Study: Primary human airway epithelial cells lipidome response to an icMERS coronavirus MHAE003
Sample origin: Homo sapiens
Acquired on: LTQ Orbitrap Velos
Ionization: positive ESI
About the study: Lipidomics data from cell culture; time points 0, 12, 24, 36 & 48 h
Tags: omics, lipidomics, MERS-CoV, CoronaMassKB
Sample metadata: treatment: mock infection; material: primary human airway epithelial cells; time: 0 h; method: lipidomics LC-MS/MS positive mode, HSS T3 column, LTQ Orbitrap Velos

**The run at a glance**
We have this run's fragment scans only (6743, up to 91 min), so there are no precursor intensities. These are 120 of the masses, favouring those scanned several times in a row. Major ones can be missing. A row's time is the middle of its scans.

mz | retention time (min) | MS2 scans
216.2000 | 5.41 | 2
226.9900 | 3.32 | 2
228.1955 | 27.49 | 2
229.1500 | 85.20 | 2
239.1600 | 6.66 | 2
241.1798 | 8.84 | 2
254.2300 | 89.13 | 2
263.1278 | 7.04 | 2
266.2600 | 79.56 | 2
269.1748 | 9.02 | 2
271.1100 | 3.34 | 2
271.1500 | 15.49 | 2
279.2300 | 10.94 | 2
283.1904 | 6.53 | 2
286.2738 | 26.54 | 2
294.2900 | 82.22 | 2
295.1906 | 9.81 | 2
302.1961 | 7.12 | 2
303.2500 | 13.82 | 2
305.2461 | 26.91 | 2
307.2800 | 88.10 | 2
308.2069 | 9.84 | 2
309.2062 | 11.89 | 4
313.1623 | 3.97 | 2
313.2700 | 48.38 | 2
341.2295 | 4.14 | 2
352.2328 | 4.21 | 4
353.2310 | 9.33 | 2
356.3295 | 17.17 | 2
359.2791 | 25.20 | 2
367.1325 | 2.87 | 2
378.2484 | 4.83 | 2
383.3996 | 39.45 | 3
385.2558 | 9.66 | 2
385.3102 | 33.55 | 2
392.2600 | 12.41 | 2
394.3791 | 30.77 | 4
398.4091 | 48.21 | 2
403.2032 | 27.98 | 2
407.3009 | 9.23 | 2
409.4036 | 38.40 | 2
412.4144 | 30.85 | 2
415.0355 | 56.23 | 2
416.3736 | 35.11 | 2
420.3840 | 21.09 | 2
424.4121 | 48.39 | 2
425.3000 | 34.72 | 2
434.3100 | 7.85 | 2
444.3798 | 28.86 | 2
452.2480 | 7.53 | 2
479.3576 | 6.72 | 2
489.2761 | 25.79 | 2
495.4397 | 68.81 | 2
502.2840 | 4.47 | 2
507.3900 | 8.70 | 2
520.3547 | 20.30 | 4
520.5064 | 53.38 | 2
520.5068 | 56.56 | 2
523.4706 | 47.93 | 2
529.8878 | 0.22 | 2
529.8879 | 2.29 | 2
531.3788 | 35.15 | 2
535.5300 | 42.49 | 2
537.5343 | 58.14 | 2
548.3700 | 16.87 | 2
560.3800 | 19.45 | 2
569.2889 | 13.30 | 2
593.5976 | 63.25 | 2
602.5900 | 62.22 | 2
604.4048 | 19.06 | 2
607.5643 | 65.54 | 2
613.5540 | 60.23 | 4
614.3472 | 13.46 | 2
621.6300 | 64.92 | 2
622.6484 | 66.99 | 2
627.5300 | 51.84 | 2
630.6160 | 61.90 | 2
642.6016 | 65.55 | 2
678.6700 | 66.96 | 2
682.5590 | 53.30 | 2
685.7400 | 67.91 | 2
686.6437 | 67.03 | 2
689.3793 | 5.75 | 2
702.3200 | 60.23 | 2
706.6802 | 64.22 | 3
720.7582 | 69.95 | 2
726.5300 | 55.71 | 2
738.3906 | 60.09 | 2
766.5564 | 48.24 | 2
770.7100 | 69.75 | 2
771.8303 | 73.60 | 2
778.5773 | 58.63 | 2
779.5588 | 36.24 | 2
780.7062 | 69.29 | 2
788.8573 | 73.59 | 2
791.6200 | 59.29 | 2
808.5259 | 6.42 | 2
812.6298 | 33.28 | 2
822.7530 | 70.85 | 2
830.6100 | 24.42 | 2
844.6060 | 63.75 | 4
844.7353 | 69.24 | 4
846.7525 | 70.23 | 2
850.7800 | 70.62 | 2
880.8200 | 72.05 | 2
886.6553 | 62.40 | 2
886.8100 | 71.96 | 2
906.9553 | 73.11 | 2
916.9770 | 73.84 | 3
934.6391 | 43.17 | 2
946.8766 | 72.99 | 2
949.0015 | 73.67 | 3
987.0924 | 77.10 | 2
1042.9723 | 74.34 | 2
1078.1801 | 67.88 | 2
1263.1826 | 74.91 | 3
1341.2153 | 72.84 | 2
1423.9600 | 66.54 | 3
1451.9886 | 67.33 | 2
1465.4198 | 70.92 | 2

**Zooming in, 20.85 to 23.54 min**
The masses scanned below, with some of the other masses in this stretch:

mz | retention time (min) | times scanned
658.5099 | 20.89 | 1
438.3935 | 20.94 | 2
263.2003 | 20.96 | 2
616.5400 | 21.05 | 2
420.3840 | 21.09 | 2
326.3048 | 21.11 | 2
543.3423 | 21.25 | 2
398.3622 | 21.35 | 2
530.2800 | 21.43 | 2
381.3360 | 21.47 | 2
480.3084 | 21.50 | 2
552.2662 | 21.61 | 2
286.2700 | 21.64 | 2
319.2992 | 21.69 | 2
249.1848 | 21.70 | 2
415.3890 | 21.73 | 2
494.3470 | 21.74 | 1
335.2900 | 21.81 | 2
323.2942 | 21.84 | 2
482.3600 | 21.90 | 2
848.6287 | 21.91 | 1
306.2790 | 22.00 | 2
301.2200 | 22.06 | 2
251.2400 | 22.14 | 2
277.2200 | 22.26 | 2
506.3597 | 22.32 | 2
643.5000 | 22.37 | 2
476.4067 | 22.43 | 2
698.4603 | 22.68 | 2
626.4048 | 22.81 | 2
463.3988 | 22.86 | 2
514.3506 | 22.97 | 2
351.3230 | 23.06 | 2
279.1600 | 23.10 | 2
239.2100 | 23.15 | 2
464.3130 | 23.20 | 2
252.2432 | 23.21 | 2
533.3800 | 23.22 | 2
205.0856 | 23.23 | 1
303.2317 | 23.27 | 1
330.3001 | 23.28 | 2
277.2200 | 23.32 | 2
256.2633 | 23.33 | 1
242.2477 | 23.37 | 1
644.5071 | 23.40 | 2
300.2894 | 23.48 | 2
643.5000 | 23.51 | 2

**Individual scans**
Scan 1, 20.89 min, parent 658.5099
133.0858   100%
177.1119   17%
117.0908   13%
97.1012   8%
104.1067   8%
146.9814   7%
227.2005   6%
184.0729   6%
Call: C33H72NO11+; most likely C33H68O11 as [M+NH4]+. No structure assigned. Class: Organooxygen compounds.
Possible structures for C33H68O11 [M+NH4]+ (probability):
  CC(C)CCCCCCCCCCOCCOCCOCCOCCOCCOCCOCCOCCOCCOCCO, p=24%
  C13-Alcohol-10-ethoxylate, CCCCCCCCCCCCCOCCOCCOCCOCCOCCOCCOCCOCCOCCOCCO, p=20%
  none of these, p=56%
Assigned peaks:
  97.1012 C7H13+
  117.0908 C6H13O2+
  133.0858 C6H13O3+
  177.1119 C8H17O4+
  227.2005 C14H27O2+

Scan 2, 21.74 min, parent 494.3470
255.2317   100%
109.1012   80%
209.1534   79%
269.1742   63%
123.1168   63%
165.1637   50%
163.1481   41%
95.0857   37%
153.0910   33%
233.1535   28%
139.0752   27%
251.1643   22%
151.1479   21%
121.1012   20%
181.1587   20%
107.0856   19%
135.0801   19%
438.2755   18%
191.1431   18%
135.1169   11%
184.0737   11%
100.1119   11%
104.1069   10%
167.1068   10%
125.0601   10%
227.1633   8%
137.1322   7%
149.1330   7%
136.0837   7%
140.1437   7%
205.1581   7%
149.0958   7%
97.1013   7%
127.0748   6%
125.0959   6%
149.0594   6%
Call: Tentative formulas, best first: C28H48NO6+ 0.60. If C28H48NO6+: fragments: 269.1742 C15H25O4+, 255.2317 C16H31O2+, 251.1643 C15H23O3+, 233.1535 C15H21O2+, 227.1633 C13H23O3+, 209.1534 C13H21O2+, 205.1581 C14H21O+, 191.1431 C13H19O+, 181.1587 C12H21O+, 167.1068 C10H15O2+, 165.1637 C12H21+, 163.1481 C12H19+, 153.0910 C9H13O2+, 151.1479 C11H19+, 149.1330 C11H17+, 149.0958 C10H13O+, 149.0594 C9H9O2+, 140.1437 C9H18N+, 139.0752 C8H11O2+, 137.1322 C10H17+, 135.1169 C10H15+, 135.0801 C9H11O+, 127.0748 C7H11O2+, 125.0959 C8H13O+, 125.0601 C7H9O2+, 123.1168 C9H15+, 121.1012 C9H13+, 109.1012 C8H13+, 107.0856 C8H11+, 104.1069 C5H14NO+, 100.1119 C6H14N+, 97.1013 C7H13+, 95.0857 C7H11+. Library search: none.

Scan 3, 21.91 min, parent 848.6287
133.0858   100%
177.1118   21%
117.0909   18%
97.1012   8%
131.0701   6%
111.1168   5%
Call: C42H90NO15+; most likely C42H86O15 as [M+NH4]+. No structure assigned. Class: Organooxygen compounds.
Possible structures for C42H86O15 [M+NH4]+ (probability):
  CCCCCCCCCCCCCCOCCOCCOCCOCCOCCOCCOCCOCCOCCOCCOCCOCCOCCOCCO, p=48%
  none of these, p=52%
Assigned peaks:
  97.1012 C7H13+
  111.1168 C8H15+
  117.0909 C6H13O2+
  131.0701 C6H11O3+
  133.0858 C6H13O3+
  177.1118 C8H17O4+

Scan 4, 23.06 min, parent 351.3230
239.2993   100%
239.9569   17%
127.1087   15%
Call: Ion formula probably C19H39N6+. This scan alone may not settle the call. Much of the strong signal is not assigned to this ion.

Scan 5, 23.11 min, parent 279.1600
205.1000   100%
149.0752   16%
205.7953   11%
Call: The ion is C16H23O4+. This scan alone may not settle the call.

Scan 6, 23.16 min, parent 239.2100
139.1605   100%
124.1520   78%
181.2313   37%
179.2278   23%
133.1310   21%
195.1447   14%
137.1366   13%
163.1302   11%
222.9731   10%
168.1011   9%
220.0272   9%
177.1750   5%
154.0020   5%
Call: The ion is C14H27N2O+. This scan alone may not settle the call. Much of the strong signal is not assigned to this ion.

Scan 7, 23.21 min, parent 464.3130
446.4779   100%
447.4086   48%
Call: The ion is C23H47NO6P+. This scan alone may not settle the call. Much of the strong signal is not assigned to this ion.

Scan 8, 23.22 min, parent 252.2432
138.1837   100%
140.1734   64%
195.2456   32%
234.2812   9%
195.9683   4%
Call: The ion is C15H30N3+. This scan alone may not settle the call. Much of the strong signal is not assigned to this ion.

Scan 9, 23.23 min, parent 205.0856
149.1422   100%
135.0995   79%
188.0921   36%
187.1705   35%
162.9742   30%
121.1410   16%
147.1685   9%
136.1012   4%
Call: The ion is C12H13O3+. This scan alone may not settle the call. Much of the strong signal is not assigned to this ion.

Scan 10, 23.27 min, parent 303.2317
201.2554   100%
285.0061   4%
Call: The ion is C20H31O2+. This scan alone may not settle the call. Much of the strong signal is not assigned to this ion.

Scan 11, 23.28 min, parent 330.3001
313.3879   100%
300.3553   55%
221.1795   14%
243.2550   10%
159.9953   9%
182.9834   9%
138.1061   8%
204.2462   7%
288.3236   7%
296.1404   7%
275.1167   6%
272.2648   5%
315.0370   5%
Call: Ion formula probably C19H40NO3+. Much of the strong signal is not assigned to this ion.

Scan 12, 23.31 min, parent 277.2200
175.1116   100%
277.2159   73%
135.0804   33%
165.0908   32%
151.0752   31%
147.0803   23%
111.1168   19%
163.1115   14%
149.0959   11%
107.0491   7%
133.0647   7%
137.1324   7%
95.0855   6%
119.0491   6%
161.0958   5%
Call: No formula scored well. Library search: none.

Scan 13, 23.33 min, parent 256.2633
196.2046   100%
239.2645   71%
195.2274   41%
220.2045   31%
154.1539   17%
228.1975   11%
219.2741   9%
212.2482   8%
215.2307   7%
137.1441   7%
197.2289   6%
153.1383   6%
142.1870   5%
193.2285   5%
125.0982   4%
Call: Ion formula probably C16H34NO+. This scan alone may not settle the call. Much of the strong signal is not assigned to this ion.

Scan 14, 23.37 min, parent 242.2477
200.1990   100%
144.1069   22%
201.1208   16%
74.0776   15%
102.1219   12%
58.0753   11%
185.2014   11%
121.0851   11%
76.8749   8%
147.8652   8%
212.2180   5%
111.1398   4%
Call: Ion formula probably C15H32NO+. This scan alone may not settle the call.

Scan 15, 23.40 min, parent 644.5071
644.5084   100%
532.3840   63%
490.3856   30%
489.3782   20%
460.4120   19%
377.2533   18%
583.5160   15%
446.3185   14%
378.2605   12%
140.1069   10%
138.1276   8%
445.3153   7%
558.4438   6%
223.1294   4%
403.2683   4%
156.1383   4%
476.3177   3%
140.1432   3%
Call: Tentative formulas, best first: C36H70NO8+ 0.82. If right, neutral C36H69NO8, [M+H]+. If C36H70NO8+: peaks explained: 532.3840 C28H54NO8+, 489.3782 C27H53O7+, 445.3153 C24H45O7+, 403.2683 C21H39O7+, 377.2533 C19H37O7+, 156.1383 C9H18NO+, 140.1432 C9H18N+, 140.1069 C8H14NO+, 138.1276 C9H16N+. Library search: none.

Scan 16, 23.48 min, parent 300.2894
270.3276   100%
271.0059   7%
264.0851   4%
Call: The ion is C18H38NO2+. Much of the strong signal is not assigned to this ion.

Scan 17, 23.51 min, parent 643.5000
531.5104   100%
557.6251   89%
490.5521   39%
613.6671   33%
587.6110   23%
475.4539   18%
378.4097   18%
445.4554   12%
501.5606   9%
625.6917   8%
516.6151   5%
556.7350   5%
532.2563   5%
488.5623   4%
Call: Likely inorganic or metal-containing ion.

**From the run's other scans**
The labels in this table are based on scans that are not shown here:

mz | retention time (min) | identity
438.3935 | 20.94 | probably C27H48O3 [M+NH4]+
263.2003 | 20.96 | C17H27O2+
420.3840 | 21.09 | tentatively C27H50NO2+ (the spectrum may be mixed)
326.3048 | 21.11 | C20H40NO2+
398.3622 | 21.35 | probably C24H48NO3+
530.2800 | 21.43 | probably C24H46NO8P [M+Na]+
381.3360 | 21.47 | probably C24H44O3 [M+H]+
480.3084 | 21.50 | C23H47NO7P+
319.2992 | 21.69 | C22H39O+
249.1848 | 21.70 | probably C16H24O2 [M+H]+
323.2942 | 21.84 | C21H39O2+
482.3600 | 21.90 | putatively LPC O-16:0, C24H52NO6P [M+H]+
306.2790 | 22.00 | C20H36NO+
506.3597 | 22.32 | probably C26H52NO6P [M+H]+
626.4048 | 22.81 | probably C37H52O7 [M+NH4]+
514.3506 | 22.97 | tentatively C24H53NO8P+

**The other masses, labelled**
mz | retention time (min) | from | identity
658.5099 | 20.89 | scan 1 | probably C33H68O11 [M+NH4]+
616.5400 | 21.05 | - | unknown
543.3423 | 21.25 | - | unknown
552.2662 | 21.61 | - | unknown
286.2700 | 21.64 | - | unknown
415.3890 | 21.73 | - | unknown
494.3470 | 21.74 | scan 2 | unknown
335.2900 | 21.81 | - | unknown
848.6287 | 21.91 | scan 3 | probably C42H86O15 [M+NH4]+
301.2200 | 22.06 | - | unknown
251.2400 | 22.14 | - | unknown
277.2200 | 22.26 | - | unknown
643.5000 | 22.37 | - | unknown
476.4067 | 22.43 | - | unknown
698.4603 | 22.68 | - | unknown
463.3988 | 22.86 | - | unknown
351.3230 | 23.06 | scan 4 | tentatively C19H39N6+ (the spectrum may be mixed)
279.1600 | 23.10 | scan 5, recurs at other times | probably C16H23O4+ (perhaps background, or a peak's tail)
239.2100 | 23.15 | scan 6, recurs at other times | probably C14H27N2O+ (the spectrum may be mixed) (perhaps background, or a peak's tail)
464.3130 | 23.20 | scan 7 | probably C23H47NO6P+ (the spectrum may be mixed)
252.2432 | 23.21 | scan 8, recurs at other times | probably C15H30N3+ (the spectrum may be mixed) (perhaps background, or a peak's tail)
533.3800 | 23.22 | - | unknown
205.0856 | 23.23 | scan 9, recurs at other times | probably C12H13O3+ (the spectrum may be mixed) (perhaps background, or a peak's tail)
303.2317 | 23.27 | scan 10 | probably C20H31O2+ (the spectrum may be mixed)
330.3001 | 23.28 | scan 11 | tentatively C19H40NO3+ (the spectrum may be mixed)
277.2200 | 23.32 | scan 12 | unknown
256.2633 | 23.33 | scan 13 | tentatively C16H34NO+ (the spectrum may be mixed)
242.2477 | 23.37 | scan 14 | tentatively C15H32NO+
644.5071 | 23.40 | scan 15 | unknown
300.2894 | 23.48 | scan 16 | probably C18H38NO2+ (the spectrum may be mixed)
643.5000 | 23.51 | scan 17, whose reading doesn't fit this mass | unknown